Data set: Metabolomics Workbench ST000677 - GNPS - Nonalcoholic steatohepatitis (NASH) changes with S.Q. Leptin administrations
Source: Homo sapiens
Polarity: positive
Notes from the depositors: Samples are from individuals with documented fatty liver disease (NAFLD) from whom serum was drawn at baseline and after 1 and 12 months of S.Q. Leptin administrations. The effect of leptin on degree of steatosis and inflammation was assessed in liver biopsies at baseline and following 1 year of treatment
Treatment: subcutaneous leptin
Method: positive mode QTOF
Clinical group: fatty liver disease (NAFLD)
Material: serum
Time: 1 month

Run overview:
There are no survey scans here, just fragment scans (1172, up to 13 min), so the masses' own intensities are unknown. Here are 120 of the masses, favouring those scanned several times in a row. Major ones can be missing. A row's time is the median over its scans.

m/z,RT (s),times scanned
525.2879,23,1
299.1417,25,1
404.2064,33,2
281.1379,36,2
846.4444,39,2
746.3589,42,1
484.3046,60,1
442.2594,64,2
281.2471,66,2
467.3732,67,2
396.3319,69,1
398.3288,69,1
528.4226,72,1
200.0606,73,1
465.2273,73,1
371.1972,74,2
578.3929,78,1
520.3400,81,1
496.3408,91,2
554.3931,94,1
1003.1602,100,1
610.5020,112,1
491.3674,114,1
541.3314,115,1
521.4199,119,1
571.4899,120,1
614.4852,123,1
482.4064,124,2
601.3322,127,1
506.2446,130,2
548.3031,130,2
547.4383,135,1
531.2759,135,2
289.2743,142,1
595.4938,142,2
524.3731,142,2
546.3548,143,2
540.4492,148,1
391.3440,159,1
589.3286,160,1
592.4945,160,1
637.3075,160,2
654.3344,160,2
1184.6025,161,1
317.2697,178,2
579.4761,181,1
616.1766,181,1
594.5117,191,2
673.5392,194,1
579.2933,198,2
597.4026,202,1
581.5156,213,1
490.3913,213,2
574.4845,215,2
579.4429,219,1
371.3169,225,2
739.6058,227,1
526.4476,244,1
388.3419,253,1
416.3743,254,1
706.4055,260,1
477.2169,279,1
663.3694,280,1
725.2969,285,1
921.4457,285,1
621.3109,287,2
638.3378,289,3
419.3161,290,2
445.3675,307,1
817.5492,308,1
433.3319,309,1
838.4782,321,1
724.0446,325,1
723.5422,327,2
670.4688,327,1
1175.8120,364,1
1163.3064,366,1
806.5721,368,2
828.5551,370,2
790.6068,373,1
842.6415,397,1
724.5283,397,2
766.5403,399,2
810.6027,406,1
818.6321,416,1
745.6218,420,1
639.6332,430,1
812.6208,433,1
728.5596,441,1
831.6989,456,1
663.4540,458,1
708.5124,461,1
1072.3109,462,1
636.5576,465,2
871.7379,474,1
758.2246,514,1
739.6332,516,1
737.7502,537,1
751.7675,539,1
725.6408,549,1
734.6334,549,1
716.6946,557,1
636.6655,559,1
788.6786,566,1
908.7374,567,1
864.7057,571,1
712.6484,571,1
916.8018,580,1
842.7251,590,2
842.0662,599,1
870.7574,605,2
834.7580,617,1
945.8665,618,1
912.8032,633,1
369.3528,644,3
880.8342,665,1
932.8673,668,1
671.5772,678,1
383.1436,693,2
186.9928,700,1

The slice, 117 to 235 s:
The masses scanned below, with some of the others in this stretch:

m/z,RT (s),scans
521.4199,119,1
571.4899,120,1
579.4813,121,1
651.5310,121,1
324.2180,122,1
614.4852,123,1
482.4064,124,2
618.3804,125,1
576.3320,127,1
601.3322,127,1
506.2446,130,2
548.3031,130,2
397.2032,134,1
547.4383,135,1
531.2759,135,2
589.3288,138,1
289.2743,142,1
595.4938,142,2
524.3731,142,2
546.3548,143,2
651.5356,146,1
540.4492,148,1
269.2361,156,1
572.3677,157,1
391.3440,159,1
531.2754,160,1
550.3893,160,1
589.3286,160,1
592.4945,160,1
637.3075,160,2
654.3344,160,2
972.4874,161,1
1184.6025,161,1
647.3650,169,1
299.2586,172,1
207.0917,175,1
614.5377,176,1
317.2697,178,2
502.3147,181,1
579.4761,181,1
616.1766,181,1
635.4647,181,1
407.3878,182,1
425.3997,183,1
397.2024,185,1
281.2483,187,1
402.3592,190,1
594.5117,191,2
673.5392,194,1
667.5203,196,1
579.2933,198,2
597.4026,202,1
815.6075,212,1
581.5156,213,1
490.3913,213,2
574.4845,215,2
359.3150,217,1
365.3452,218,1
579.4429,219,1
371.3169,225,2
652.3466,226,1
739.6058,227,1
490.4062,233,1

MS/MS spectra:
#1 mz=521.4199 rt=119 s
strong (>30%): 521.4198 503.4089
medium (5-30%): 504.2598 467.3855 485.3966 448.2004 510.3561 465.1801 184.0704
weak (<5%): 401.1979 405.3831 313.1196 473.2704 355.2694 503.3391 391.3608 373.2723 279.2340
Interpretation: Ion C32H57O5+, likely [M+H]+ of C32H56O5; structure open.
Peaks:
  m/z 467.3855 C32H51O2+
  m/z 485.3966 C32H53O3+
  m/z 503.4089 C32H55O4+
  m/z 521.4198 C32H57O5+ precursor

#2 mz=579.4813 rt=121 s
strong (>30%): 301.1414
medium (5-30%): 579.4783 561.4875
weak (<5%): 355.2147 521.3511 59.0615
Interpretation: Tentative composition C36H65O5+. The selected precursor is its M+2 isotope peak.

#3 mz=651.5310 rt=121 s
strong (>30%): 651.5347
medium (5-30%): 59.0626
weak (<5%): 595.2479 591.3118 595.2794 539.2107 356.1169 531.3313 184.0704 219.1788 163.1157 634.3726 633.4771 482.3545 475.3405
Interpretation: Tentative composition C38H71N2O6+. Another ion of the same compound would help confirm this.

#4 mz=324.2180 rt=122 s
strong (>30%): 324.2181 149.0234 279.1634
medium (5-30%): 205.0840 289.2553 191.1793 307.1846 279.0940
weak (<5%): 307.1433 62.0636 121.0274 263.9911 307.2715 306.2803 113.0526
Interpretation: Tentative composition C18H30NO4+. The call may need more than this one scan.

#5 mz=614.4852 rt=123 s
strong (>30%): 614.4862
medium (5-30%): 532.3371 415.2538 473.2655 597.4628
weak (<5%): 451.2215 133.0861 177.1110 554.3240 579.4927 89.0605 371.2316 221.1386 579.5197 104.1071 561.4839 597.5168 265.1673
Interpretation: By mass alone: 133.0861 C6H13O3+, 89.0605 C4H9O2+. Commonly read as 133.0861 (polyethylene glycol unit), though other structures fit.

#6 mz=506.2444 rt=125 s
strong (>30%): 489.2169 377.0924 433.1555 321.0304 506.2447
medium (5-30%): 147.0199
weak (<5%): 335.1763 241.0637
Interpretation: Ion C23H42NO7P2+, likely [M+NH4]+ of C23H38O7P2; structure open.
Peaks:
  m/z 147.0199 C5H8O3P+
  m/z 321.0304 C11H15O7P2+
  m/z 377.0924 C15H23O7P2+
  m/z 433.1555 C19H31O7P2+
  m/z 489.2169 C23H39O7P2+
  m/z 506.2447 C23H42NO7P2+ precursor
Structure candidates for C23H38O7P2 [M+NH4]+, most likely first:
  CC(C)(C)c1cc(C(C)(C)C)c(OP2OCC3(CO2)COP(=O)(O)OC3)c(C(C)(C)C)c1 (in silico): 0.18
  other: 0.82

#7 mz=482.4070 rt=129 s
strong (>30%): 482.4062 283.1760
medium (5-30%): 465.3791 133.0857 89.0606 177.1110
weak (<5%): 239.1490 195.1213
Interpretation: Ion C25H56NO7+, likely [M+NH4]+ of C25H52O7; structure open.
Peaks:
  m/z 283.1760 C12H27O7+
  m/z 465.3791 C25H53O7+
  m/z 482.4062 C25H56NO7+ precursor
Structure candidates for C25H52O7 [M+NH4]+, most likely first:
  CCCCCCCCCCCCCOCCOCCOCCOCCOCCOCCO: 0.22
  CCCCCCCCCCCC(C)OCCOCCOCCOCCOCCOCCO (in silico): 0.10
  other: 0.68

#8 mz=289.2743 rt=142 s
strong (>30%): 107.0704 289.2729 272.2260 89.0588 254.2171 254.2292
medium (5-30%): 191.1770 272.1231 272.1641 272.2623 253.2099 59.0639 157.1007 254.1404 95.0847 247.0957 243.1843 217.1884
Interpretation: Tentative composition C17H37O3+.

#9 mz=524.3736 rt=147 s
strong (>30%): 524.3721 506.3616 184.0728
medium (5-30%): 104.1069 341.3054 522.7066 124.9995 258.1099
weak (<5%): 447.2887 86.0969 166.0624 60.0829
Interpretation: Lipid: LPC 18:0 (C26H54NO7P, [M+H]+).
Peaks:
  m/z 86.0969 C5H12N+
  m/z 104.1069 C5H14NO+
  m/z 124.9995 C2H6O4P+
  m/z 166.0624 C5H13NO3P+
  m/z 184.0728 C5H15NO4P+
  m/z 258.1099 C8H21NO6P+
  m/z 341.3054 C21H41O3+
  m/z 447.2887 C23H44O6P+
  m/z 506.3616 C26H53NO6P+
  m/z 524.3721 C26H55NO7P+ precursor

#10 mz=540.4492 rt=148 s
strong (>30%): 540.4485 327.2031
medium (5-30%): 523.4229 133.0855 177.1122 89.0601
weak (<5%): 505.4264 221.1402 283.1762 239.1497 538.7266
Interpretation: Ion C28H62NO8+, likely [M+NH4]+ of C28H58O8; structure open.
Peaks:
  m/z 327.2031 C14H31O8+
  m/z 523.4229 C28H59O8+
  m/z 540.4485 C28H62NO8+ precursor
Structure candidates for C28H58O8 [M+NH4]+, most likely first:
  CCCCCCCCCCCCCCOCCOCCOCCOCCOCCOCCOCCO: 0.26
  CCCCCCCCCCCCC(C)OCCOCCOCCOCCOCCOCCOCCO (in silico): 0.06
  other: 0.68

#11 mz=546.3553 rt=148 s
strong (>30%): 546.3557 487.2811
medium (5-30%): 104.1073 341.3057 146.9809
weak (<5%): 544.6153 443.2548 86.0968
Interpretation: Appears at about the same time as scan 9, and the two masses fit one molecule, C26H54NO7P, as [M+H]+ there and [M+Na]+ here. C26H54NO7P, seen as [M+Na]+: LPC 18:0. The spectrum gives chain length, not branching or attachment site.
Peaks:
  m/z 104.1073 C5H14NO+
  m/z 146.9809 C2H5NaO4P+
  m/z 341.3057 C21H41O3+
  m/z 443.2548 C21H41NaO6P+
  m/z 487.2811 C23H45NaO7P+
  m/z 546.3557 C26H54NNaO7P+ precursor

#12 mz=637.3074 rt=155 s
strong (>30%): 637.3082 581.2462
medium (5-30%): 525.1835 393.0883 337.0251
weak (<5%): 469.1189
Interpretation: Tentative composition C33H51O8P2+. Another ion of the same compound would help confirm this.

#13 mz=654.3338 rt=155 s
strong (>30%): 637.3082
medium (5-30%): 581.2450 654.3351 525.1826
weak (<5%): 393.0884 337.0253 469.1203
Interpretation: Tentatively CC(C)(C)c1ccc(OP2(=O)OCC3(CO2)COP(=O)(Oc2ccc(C(C)(C)C)cc2C(C)(C)C)OC3)c(C(C)(C)C)c1 (C33H50O8P2, [M+NH4]+).
Peaks:
  m/z 525.1826 C25H35O8P2+
  m/z 581.2450 C29H43O8P2+
  m/z 637.3082 C33H51O8P2+
  m/z 654.3351 C33H54NO8P2+ precursor
Structure candidates for C33H50O8P2 [M+NH4]+, most likely first:
  CC(C)(C)c1ccc(OP2(=O)OCC3(CO2)COP(=O)(Oc2ccc(C(C)(C)C)cc2C(C)(C)C)OC3)c(C(C)(C)C)c1: 0.63
  other: 0.37

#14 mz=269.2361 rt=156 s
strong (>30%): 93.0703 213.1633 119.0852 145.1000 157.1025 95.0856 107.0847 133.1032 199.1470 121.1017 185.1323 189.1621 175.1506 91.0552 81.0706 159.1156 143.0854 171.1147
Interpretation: Unknown.

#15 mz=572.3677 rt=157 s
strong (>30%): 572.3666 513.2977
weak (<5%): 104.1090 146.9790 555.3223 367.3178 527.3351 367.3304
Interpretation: Ion C28H56NNaO7P+, likely [M+Na]+ of C28H56NO7P; structure open.
Peaks:
  m/z 513.2977 C25H47NaO7P+
  m/z 572.3666 C28H56NNaO7P+ precursor

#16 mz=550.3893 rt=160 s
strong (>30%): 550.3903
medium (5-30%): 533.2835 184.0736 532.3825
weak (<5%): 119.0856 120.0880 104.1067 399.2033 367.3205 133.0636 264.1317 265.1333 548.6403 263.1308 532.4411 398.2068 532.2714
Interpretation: Elutes with scan 15, and together they fit one molecule, C28H56NO7P, as [M+Na]+ there and [M+H]+ here. lysophosphatidylcholine; LPC 20:1; C28H56NO7P; [M+H]+.
Peaks:
  m/z 104.1067 C5H14NO+
  m/z 119.0856 C9H11+
  m/z 184.0736 C5H15NO4P+
  m/z 367.3205 C23H43O3+
  m/z 550.3903 C28H57NO7P+ precursor

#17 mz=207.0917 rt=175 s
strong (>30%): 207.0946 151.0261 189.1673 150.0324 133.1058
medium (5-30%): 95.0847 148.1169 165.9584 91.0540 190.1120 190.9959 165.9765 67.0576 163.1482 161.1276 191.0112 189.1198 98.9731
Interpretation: By mass alone: 95.0847 C7H11+, 91.0540 C7H7+. Commonly read as 91.0540 (benzyl or tropylium), though other structures fit.

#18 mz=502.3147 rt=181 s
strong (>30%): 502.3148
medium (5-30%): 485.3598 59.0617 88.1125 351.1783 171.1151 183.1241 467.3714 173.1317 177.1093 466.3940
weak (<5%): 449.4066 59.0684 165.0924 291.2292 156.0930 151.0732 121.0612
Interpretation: By mass alone: 173.1317 C13H17+, 88.1125 C5H14N+.

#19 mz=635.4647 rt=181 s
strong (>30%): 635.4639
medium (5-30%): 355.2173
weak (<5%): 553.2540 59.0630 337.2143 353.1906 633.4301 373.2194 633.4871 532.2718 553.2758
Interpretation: Tentative composition C36H68KO6+. Another ion of the same compound would help confirm this.

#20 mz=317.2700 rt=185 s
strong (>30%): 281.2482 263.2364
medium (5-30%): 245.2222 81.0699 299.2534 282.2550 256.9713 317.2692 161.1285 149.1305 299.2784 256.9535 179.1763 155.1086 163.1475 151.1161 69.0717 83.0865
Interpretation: The ion is C18H37O4+.
Peaks:
  m/z 81.0699 C6H9+
  m/z 163.1475 C12H19+
  m/z 263.2364 C18H31O+
  m/z 281.2482 C18H33O2+
  m/z 317.2692 C18H37O4+ precursor
Structure candidates for C18H36O4 [M+H]+, most likely first:
  9,10-Dihydroxystearic acid, CCCCCCCCC(O)C(O)CCCCCCCC(=O)O: 0.28
  10,18-dihydroxyoctadecanoic acid, O=C(O)CCCCCCCCC(O)CCCCCCCCO: 0.06
  9,18-dihydroxyoctadecanoic acid, O=C(O)CCCCCCCC(O)CCCCCCCCCO: 0.04
  other: 0.62

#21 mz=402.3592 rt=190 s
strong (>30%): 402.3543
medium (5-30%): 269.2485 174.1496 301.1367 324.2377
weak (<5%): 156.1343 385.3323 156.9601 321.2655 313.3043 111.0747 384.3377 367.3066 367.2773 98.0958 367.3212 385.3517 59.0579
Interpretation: Losses from the precursor: NH3 to 385.3323. By mass alone: 174.1496 C9H20NO2+, 98.0958 C6H12N+.

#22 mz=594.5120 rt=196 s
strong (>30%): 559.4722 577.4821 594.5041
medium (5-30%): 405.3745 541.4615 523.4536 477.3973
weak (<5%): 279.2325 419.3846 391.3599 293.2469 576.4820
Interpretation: Ion C36H68NO5+, likely [M+NH4]+ of C36H64O5; structure open.
Peaks:
  m/z 405.3745 C27H49O2+
  m/z 523.4536 C36H59O2+
  m/z 541.4615 C36H61O3+
  m/z 559.4722 C36H63O4+
  m/z 577.4821 C36H65O5+
  m/z 594.5041 C36H68NO5+ precursor

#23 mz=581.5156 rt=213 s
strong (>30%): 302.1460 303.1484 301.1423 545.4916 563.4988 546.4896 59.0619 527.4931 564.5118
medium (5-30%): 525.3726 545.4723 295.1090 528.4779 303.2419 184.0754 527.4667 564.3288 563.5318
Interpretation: Tentative composition C36H69O5+.

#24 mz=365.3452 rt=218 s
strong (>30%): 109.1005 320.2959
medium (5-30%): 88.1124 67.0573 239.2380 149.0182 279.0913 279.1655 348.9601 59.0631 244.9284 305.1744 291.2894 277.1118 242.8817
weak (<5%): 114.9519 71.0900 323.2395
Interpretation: By mass alone: 109.1005 C8H13+, 88.1124 C5H14N+.

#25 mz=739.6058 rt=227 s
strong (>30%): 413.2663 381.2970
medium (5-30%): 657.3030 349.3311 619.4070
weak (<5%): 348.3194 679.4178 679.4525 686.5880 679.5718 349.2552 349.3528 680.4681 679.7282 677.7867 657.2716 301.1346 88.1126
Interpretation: Tentative composition C42H84NaO8+. A better scan would help confirm this.

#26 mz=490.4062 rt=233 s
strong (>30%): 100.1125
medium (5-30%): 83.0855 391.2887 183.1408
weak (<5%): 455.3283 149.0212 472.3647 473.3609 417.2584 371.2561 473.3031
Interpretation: Formula candidates: C34H52NO+ 0.59. If right, neutral C34H51NO, [M+H]+. Assuming C34H52NO+: assigned product ions: 100.1125 C6H14N+, 83.0855 C6H11+.

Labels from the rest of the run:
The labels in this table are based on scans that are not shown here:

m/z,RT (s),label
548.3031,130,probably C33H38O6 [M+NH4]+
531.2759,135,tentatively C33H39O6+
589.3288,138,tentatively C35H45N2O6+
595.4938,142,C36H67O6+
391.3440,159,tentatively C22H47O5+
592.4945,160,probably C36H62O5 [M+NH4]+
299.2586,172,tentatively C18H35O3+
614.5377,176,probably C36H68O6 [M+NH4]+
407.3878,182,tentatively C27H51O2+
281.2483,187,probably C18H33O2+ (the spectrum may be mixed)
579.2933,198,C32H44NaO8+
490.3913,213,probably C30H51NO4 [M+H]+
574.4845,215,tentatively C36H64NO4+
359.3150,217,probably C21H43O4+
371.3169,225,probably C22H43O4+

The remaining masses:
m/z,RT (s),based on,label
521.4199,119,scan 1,probably C32H56O5 [M+H]+
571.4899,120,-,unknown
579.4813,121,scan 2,perhaps an isotope peak of C36H65O5+
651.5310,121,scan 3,tentatively C38H71N2O6+
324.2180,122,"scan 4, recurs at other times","tentatively C18H30NO4+ (perhaps background, or a peak's tail)"
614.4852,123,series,"likely a PEG-type polymer or detergent, one of a series with steps of C2H4O"
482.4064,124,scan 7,"probably C25H52O7 [M+NH4]+, in a PEG-type series, so probably a contaminant"
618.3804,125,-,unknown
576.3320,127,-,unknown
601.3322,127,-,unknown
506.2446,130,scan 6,probably C23H38O7P2 [M+NH4]+
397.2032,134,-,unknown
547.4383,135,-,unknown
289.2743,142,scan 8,tentatively C17H37O3+
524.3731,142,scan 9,"LPC 18:0, C26H54NO7P [M+H]+"
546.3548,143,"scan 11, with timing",probably [M+Na]+ of the molecule that gives 524.3731 (LPC 18:0)
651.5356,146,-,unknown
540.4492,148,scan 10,"probably C28H58O8 [M+NH4]+, in a PEG-type series, so probably a contaminant"
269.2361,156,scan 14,unknown
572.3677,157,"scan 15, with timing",probably [M+Na]+ of the molecule that gives 550.3893 (LPC 20:1)
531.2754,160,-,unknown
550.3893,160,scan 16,"LPC 20:1, C28H56NO7P [M+H]+"
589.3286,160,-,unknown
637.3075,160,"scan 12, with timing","probably [M+H]+ of the molecule that gives 654.3344 (C33H50O8P2), usually a lab contaminant"
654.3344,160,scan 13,"tentatively CC(C)(C)c1ccc(OP2(=O)OCC3(CO2)COP(=O)(Oc2ccc(C(C)(C)C)cc2C(C)(C)C)OC3)c(C(C)(C)C)c1, C33H50O8P2 [M+NH4]+, usually a lab contaminant"
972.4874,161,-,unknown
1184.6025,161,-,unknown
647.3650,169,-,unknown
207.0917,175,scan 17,unknown
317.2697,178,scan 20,C18H37O4+
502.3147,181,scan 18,unknown
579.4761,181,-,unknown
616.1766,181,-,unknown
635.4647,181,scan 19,tentatively C36H68KO6+
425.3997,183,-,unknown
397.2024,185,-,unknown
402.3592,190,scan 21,unknown
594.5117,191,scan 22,probably C36H64O5 [M+NH4]+
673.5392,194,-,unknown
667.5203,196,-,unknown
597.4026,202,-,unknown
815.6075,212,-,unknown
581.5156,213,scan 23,tentatively C36H69O5+
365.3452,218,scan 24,unknown
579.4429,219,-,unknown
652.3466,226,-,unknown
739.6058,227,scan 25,tentatively C42H84NaO8+
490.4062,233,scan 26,unknown

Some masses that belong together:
- At 142 s, 2 masses probably come from one molecule, LPC 18:0 (C26H54NO7P): 524.3731 [M+H]+ and 546.3548 [M+Na]+.
- At 160 s, 2 masses probably come from one molecule, LPC 20:1 (C28H56NO7P): 550.3893 [M+H]+ and 572.3677 [M+Na]+.
- At 160 s, 2 masses probably come from one molecule, tentatively CC(C)(C)c1ccc(OP2(=O)OCC3(CO2)COP(=O)(Oc2ccc(C(C)(C)C)cc2C(C)(C)C)OC3)c(C(C)(C)C)c1 (C33H50O8P2), usually a lab contaminant: 654.3344 [M+NH4]+ and 637.3075 [M+H]+.